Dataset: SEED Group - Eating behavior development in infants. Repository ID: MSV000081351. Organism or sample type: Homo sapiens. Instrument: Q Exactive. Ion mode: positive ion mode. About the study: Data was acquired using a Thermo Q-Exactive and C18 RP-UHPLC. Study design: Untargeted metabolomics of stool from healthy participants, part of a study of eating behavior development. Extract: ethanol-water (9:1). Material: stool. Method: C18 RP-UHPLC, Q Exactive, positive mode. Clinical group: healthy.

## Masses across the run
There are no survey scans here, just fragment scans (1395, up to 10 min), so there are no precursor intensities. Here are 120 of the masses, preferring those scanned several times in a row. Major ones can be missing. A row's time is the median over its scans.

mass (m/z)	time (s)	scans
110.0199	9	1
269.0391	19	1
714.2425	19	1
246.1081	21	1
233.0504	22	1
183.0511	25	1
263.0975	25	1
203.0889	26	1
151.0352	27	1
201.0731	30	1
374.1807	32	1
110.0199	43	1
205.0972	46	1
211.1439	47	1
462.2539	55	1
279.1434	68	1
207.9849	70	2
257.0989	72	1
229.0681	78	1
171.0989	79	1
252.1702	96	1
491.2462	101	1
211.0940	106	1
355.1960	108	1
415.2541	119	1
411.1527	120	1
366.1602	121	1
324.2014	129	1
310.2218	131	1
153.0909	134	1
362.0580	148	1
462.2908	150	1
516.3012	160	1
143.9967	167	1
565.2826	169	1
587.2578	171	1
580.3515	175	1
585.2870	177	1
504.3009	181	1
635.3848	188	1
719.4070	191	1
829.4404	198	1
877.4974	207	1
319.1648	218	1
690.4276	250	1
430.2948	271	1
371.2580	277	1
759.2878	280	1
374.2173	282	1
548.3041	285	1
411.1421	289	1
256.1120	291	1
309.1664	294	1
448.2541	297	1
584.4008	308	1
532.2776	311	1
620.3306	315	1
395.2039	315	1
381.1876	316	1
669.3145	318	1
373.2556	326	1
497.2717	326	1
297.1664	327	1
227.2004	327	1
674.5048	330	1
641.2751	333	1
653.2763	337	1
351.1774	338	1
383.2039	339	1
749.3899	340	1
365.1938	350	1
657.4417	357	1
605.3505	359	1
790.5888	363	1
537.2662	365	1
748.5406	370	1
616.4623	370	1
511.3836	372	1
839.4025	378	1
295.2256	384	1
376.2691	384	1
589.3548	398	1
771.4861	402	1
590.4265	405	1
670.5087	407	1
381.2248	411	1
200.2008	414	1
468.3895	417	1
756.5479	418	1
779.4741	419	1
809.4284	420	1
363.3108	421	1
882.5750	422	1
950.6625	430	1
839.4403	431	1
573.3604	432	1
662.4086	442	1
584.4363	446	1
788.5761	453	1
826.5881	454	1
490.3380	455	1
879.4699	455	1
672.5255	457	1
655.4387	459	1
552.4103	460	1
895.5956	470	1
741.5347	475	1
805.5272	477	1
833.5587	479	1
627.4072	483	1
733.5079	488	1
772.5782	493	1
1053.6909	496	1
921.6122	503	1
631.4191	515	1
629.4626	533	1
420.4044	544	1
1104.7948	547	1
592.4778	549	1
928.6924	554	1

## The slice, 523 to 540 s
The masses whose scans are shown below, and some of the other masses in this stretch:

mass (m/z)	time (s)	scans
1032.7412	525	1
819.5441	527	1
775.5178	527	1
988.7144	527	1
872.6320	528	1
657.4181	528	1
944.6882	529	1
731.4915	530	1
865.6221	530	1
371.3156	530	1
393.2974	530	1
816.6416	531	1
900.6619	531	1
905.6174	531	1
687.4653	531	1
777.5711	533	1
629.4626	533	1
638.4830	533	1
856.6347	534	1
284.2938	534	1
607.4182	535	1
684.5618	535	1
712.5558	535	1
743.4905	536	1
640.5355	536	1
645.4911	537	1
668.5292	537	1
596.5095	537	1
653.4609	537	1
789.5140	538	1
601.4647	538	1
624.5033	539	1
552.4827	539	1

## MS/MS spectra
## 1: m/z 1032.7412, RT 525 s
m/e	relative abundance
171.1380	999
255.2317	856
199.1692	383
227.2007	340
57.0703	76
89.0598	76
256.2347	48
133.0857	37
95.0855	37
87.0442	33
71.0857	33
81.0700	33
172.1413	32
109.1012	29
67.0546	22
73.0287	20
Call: By mass alone: 171.1380 C10H19O2+, 89.0598 C4H9O2+, 57.0703 C4H9+. No formula scored well. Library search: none.

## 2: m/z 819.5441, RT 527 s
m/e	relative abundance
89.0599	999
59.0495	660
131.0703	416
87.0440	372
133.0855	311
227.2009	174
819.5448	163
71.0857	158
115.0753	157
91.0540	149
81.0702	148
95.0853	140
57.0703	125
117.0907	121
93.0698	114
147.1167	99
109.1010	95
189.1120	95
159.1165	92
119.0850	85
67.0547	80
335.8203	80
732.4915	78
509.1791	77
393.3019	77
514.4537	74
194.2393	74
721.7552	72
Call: By mass alone: 131.0703 C6H11O3+, 89.0599 C4H9O2+, 87.0440 C4H7O2+, 71.0857 C5H11+, 59.0495 C3H7O+. No formula scored well. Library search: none.

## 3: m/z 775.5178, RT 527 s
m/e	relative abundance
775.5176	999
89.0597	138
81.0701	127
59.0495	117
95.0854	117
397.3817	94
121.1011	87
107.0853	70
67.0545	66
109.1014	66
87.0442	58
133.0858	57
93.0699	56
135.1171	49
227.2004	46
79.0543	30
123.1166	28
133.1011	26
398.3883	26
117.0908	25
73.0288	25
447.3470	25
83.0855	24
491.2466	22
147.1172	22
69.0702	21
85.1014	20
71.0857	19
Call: By mass alone: 121.1011 C9H13+, 95.0854 C7H11+, 89.0597 C4H9O2+, 81.0701 C6H9+, 59.0495 C3H7O+. No formula scored well. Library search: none.

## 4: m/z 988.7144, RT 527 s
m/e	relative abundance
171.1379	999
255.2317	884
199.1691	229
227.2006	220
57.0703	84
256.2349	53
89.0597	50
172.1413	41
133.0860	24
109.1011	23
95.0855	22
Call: Fragment formulas: 255.2317 C16H31O2+, 199.1691 C12H23O2+, 171.1379 C10H19O2+. Tentative composition C50H102NO17+. (p = 0.68).
Chance of each structure for C50H98O17 [M+NH4]+: CCCCCCCCCCCCCC(=O)OCCOCCOCCOCCOCCOCCOCCOCCOCCOCCOCCOCCOCCOCCOC(=O)CCCCCCC (in silico) (0.17); other (0.83)

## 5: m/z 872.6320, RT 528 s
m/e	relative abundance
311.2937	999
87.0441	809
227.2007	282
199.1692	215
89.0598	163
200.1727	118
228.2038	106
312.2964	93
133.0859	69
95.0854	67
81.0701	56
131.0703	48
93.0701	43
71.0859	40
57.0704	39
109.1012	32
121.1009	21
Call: Peaks explained: 311.2937 C20H39O2+, 87.0441 C4H7O2+. Tentative composition C44H90NO15+. (p = 0.56).
Chance of each structure for C44H86O15 [M+NH4]+: CCCCCCCCCCCCCCCCCC(=O)OCCOCCOCCOCCOCCOCCOCCOCCOCCOCCOCCOCCOC(C)=O (0.43); other (0.57)

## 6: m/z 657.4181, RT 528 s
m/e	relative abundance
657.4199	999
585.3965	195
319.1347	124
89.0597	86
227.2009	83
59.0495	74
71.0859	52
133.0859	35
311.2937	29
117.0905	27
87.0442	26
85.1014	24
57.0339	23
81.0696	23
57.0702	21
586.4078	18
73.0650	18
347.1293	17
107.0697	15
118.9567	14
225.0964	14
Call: By mass alone: 89.0597 C4H9O2+, 87.0442 C4H7O2+, 85.1014 C6H13+, 71.0859 C5H11+, 59.0495 C3H7O+. No formula scored well. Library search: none.

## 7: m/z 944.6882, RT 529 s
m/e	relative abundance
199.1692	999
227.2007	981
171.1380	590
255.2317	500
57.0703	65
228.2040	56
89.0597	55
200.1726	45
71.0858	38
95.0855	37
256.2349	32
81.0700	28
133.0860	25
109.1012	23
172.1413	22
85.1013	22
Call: Assigned product ions: 255.2317 C16H31O2+, 227.2007 C14H27O2+, 199.1692 C12H23O2+, 171.1380 C10H19O2+, 89.0597 C4H9O2+, 57.0703 C4H9+. Ion C48H98NO16+, likely [M+NH4]+ of C48H94O16; structure open. (p = 0.88).
Chance of each structure for C48H94O16 [M+NH4]+: CCCCCCCCCCCCCC(=O)OCCOCCOCCOCCOCCOCCOCCOCCOCCOCCOCCOCCOCCOC(=O)CCCCCCC (in silico) (0.11); CCCCCCCCCCCC(=O)OCCOCCOCCOCCOCCOCCOCCOCCOCCOCCOCCOCCOCCOC(=O)CCCCCCCCC (in silico) (0.10); other (0.79)

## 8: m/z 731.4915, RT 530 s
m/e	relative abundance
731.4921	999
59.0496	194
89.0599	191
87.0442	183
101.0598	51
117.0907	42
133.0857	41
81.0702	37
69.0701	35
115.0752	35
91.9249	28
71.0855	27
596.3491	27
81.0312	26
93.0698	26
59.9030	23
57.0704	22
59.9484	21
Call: [M+Na]+ of C37H72O12; a weak lead is CCCCCCCCCCCCCCCCCC(=O)OCCOCCOCCOCCOCCOCCOCCOCCOCCC(=O)O or something close to it. This ion alone may not settle the call. (p = 0.51)

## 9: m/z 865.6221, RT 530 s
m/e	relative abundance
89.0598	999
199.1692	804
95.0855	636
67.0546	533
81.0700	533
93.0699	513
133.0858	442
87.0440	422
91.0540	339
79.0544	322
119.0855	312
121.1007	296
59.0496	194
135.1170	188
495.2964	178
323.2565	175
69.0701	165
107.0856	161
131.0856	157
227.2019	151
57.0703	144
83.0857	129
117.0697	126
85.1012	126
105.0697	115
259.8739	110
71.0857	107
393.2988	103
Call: Ion C44H90NaO14+, likely [M+Na]+ of C44H90O14; structure open. This ion alone may not settle the call. (p = 0.76)

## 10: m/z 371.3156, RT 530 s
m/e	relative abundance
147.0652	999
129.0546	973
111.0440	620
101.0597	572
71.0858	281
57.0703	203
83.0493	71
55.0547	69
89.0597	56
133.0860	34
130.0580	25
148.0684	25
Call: Assigned ions: 147.0652 C6H11O4+, 129.0546 C6H9O3+. Level 2: Di(2-ethylhexyl) adipate | C22H42O4 | [M+H]+ | CCCCC(CC)COC(=O)CCCCC(=O)OCC(CC)CCCC

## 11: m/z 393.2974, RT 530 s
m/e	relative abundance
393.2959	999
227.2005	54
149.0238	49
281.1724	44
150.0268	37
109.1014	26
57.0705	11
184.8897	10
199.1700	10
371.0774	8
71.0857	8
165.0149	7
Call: Elutes with scan 10, and together they fit one molecule, C22H42O4, as [M+H]+ there and [M+Na]+ here. Fragments: 281.1724 C14H26NaO4+, 227.2005 C14H27O2+, 109.1014 C8H13+, 57.0705 C4H9+. [M+Na]+ of C22H42O4; best candidate, uncertain: Di(2-ethylhexyl) adipate, CCCCC(CC)COC(=O)CCCCC(=O)OCC(CC)CCCC. (p = 0.51). Class: Fatty Acyls.
Chance of each structure for C22H42O4 [M+Na]+: Di(2-ethylhexyl) adipate, CCCCC(CC)COC(=O)CCCCC(=O)OCC(CC)CCCC (0.51); Dioctyl adipate, CCCCCCCCOC(=O)CCCCC(=O)OCCCCCCCC (0.13); bis(6-methylheptyl) hexanedioate, CC(C)CCCCCOC(=O)CCCCC(=O)OCCCCCC(C)C (0.04); other (0.32)

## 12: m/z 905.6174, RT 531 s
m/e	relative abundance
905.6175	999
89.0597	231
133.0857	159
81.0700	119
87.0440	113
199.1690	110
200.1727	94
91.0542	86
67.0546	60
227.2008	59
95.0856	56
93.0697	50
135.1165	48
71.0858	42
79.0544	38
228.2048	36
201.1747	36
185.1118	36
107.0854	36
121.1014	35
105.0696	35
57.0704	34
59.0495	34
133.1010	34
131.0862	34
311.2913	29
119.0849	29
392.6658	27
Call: Ion C46H90NaO15+, likely [M+Na]+ of C46H90O15; structure open. This ion alone may not settle the call. (p = 0.90)

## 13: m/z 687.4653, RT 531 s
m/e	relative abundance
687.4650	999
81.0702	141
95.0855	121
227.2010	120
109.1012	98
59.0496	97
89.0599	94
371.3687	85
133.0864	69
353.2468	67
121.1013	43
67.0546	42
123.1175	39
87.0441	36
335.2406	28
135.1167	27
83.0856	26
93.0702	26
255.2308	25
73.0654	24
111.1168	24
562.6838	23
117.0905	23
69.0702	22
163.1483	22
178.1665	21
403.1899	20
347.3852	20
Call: Ion C35H68NaO11+, likely [M+Na]+ of C35H68O11; structure open. This ion alone may not settle the call. (p = 0.80)

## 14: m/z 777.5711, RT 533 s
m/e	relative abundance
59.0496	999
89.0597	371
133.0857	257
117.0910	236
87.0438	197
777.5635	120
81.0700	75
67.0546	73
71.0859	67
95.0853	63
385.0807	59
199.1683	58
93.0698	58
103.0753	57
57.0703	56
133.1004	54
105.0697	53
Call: Ion C40H82NaO12+, likely [M+Na]+ of C40H82O12; structure open. This ion alone may not settle the call. (p = 0.72)

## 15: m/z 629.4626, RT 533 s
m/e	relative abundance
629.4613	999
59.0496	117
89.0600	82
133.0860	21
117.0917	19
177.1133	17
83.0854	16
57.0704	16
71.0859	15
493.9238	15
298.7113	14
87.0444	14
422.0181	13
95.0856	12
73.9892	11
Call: Appears at about the same time as scan 13, and together they fit one molecule, C35H68O11, as [M+Na]+ there and [M+H-2H2O]+ here. Going by this scan only: Tentative composition C33H66NaO9+. This ion alone may not settle the call. (p = 0.69)

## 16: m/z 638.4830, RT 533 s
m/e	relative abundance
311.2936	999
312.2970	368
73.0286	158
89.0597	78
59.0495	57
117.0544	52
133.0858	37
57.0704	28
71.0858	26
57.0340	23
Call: Peaks explained: 311.2936 C20H39O2+, 117.0544 C5H9O3+, 89.0597 C4H9O2+, 73.0286 C3H5O2+, 59.0495 C3H7O+. [M+NH4]+ of C33H64O10; a weak lead is CCCCCCCCCCCCCCCCCC(=O)OCCOCCOCCOCCOCCOCCOCCC(=O)O or something close to it. (p = 0.67)

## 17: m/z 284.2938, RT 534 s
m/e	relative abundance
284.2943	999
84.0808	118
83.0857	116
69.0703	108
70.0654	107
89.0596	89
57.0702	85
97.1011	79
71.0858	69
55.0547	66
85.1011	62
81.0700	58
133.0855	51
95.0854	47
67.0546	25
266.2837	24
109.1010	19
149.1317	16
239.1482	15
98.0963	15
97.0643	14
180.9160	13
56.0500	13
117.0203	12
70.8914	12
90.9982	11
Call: Mass differences fit H2O to 266.2837. Fragments: 97.1011 C7H13+, 84.0808 C5H10N+, 83.0857 C6H11+, 70.0654 C4H8N+, 69.0703 C5H9+, 57.0702 C4H9+. Ion C18H38NO+, likely [M+H]+ of C18H37NO; structure open. (p = 0.88).
Chance of each structure for C18H37NO [M+H]+: N-octadecylidenehydroxylamine, CCCCCCCCCCCCCCCCCC=NO (0.18); other (0.82)

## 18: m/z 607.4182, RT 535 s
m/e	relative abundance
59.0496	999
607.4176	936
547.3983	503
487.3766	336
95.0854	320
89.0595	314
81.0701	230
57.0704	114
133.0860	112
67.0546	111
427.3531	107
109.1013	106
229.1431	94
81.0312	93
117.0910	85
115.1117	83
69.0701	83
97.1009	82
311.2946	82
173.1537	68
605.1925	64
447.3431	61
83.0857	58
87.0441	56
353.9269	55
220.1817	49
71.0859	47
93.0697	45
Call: Mass differences fit C2H4O2 to 547.3983. Fragments: 95.0854 C7H11+, 81.0701 C6H9+, 59.0496 C3H7O+, 57.0704 C4H9+. Ion C33H60NaO8+, likely [M+Na]+ of C33H60O8; structure open. (p = 0.84)

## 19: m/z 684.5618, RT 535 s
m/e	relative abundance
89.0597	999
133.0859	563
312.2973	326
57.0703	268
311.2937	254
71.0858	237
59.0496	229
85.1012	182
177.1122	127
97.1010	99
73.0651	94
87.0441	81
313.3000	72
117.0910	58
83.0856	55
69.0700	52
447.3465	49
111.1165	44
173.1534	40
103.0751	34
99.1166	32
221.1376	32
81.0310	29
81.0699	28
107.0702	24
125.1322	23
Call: Assigned product ions: 311.2937 C20H39O2+, 71.0858 C5H11+, 59.0496 C3H7O+, 57.0703 C4H9+. [M+NH4]+ of C36H74O10; a weak lead is CCCCCCCCCCCCCCCCCCOCCOCCOCCOCCOCCOCCOCCOCCOCCO or something close to it. (p = 0.53) Class: Organooxygen compounds.

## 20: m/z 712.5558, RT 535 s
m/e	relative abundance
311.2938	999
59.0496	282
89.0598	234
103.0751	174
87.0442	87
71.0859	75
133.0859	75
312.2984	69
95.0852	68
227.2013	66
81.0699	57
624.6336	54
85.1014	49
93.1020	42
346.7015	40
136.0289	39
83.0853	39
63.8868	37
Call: Fragments: 311.2938 C20H39O2+, 103.0751 C5H11O2+, 59.0496 C3H7O+. [M+NH4]+ of C37H74O11; a weak lead is CCCCCCCCCCCCCCCCCC(=O)OCCOCCOCCOCCOCCOCCOCCOCCOCCOC or something close to it. (p = 0.62) Class: Fatty Acyls.

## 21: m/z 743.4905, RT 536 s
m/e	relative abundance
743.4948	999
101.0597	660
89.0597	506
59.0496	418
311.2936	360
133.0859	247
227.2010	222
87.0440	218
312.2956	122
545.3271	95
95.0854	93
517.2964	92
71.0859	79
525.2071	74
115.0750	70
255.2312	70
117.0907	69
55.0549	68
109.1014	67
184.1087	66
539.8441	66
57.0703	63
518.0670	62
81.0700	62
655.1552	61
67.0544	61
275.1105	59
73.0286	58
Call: By mass alone: 101.0597 C5H9O2+, 95.0854 C7H11+, 89.0597 C4H9O2+, 87.0440 C4H7O2+, 59.0496 C3H7O+. No formula scored well. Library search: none.

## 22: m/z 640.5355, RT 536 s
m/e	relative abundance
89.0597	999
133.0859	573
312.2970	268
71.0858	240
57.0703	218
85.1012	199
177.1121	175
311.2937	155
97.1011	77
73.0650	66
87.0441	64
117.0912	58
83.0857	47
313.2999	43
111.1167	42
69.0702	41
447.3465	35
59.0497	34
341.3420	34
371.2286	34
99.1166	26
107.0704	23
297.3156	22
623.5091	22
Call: Peaks explained: 311.2937 C20H39O2+, 85.1012 C6H13+, 71.0858 C5H11+, 57.0703 C4H9+. [M+NH4]+ of C34H70O9; a weak lead is CCCCCCCCCCCCCCCCCCOCCOCCOCCOCCOCCOCCOCCOCCO or something close to it. (p = 0.53) Class: Organooxygen compounds.

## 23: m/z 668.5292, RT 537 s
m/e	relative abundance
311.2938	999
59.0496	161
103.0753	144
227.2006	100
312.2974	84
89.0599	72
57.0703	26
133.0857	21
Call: Peaks explained: 311.2938 C20H39O2+, 103.0753 C5H11O2+, 59.0496 C3H7O+. Likely CCCCCCCCCCCCCCCCCC(=O)OCCOCCOCCOCCOCCOCCOCCOCCOC or a close isomer (C35H70O10, [M+NH4]+). (p = 0.70)

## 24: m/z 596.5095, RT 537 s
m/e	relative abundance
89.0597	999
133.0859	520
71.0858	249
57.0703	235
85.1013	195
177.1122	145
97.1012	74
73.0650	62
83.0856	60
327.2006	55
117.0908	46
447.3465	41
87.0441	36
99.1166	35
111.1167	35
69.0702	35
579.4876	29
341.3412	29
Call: [M+NH4]+ of C32H66O8; a weak lead is CCCCCCCCCCCCCCCCCCOCCOCCOCCOCCOCCOCCOCCO or something close to it. (p = 0.51) Class: Organooxygen compounds.

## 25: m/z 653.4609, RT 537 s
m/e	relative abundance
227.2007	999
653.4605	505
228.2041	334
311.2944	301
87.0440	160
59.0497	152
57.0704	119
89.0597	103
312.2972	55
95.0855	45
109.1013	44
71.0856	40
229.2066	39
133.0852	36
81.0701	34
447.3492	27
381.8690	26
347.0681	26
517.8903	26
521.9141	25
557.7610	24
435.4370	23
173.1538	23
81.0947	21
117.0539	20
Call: By mass alone: 89.0597 C4H9O2+, 87.0440 C4H7O2+, 59.0497 C3H7O+, 57.0704 C4H9+. No formula scored well. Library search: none.

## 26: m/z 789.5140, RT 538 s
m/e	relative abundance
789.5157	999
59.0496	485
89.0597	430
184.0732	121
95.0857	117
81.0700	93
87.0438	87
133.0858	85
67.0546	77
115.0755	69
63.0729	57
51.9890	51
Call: Tentative composition C40H78KO12+. This ion alone may not settle the call. (p = 0.71)

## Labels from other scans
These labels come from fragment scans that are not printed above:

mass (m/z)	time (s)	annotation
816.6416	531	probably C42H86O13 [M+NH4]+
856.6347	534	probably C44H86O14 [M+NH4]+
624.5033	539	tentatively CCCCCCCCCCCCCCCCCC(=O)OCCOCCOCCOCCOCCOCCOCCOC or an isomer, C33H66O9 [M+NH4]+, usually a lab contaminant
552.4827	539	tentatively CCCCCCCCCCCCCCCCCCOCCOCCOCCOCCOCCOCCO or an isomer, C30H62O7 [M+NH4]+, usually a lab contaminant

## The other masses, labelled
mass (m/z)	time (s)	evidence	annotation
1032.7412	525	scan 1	unassigned
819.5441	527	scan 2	unassigned
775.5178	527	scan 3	unassigned
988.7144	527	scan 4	tentatively C50H102NO17+
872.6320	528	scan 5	tentatively C44H90NO15+
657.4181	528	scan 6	unassigned
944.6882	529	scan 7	probably C48H94O16 [M+NH4]+
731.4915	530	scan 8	tentatively CCCCCCCCCCCCCCCCCC(=O)OCCOCCOCCOCCOCCOCCOCCOCCOCCC(=O)O or an isomer, C37H72O12 [M+Na]+, usually a lab contaminant
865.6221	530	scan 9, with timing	probably C44H90O14 [M+Na]+, though it may just be [M+H-H2O]+ of the molecule that gives 905.6174 (C46H90O15)
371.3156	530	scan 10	putatively Di(2-ethylhexyl) adipate, C22H42O4 [M+H]+, usually a lab contaminant
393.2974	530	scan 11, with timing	probably [M+Na]+ of the molecule that gives 371.3156 (putatively Di(2-ethylhexyl) adipate), usually a lab contaminant
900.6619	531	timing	probably [M+NH4]+ of the molecule that gives 905.6174 (C46H90O15)
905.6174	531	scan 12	probably C46H90O15 [M+Na]+
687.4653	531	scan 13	probably C35H68O11 [M+Na]+
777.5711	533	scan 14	probably C40H82O12 [M+Na]+
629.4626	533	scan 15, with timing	tentatively C33H66NaO9+, though it may just be [M+H-2H2O]+ of the molecule that gives 687.4653 (C35H68O11)
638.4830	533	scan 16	tentatively CCCCCCCCCCCCCCCCCC(=O)OCCOCCOCCOCCOCCOCCOCCC(=O)O or an isomer, C33H64O10 [M+NH4]+, usually a lab contaminant
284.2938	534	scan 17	probably C18H37NO [M+H]+
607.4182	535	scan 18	probably C33H60O8 [M+Na]+
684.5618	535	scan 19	tentatively CCCCCCCCCCCCCCCCCCOCCOCCOCCOCCOCCOCCOCCOCCOCCO or an isomer, C36H74O10 [M+NH4]+, usually a lab contaminant
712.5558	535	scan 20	tentatively CCCCCCCCCCCCCCCCCC(=O)OCCOCCOCCOCCOCCOCCOCCOCCOCCOC or an isomer, C37H74O11 [M+NH4]+, usually a lab contaminant
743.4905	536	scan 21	unassigned
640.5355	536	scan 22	tentatively CCCCCCCCCCCCCCCCCCOCCOCCOCCOCCOCCOCCOCCOCCO or an isomer, C34H70O9 [M+NH4]+, usually a lab contaminant
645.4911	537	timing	probably [M+Na]+ of the molecule that gives 640.5355 (tentatively CCCCCCCCCCCCCCCCCCOCCOCCOCCOCCOCCOCCOCCOCCO or an isomer), usually a lab contaminant
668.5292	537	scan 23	likely CCCCCCCCCCCCCCCCCC(=O)OCCOCCOCCOCCOCCOCCOCCOCCOC or an isomer, C35H70O10 [M+NH4]+, usually a lab contaminant
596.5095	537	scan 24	tentatively CCCCCCCCCCCCCCCCCCOCCOCCOCCOCCOCCOCCOCCO or an isomer, C32H66O8 [M+NH4]+, usually a lab contaminant
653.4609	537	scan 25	unassigned
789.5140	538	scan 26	tentatively C40H78KO12+
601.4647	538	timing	probably [M+Na]+ of the molecule that gives 596.5095 (tentatively CCCCCCCCCCCCCCCCCCOCCOCCOCCOCCOCCOCCOCCO or an isomer), usually a lab contaminant

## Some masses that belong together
- At 530 s, 2 masses probably come from one molecule, putatively Di(2-ethylhexyl) adipate (C22H42O4), usually a lab contaminant: 371.3156 [M+H]+ and 393.2974 [M+Na]+.
- At 531 s, 2 masses probably come from one molecule, C46H90O15: 905.6174 [M+Na]+ and 900.6619 [M+NH4]+.
- At 536 s, 2 masses probably come from one molecule, tentatively CCCCCCCCCCCCCCCCCCOCCOCCOCCOCCOCCOCCOCCOCCO or an isomer (C34H70O9), usually a lab contaminant: 640.5355 [M+NH4]+ and 645.4911 [M+Na]+.
- At 537 s, 2 masses probably come from one molecule, tentatively CCCCCCCCCCCCCCCCCCOCCOCCOCCOCCOCCOCCOCCO or an isomer (C32H66O8), usually a lab contaminant: 596.5095 [M+NH4]+ and 601.4647 [M+Na]+.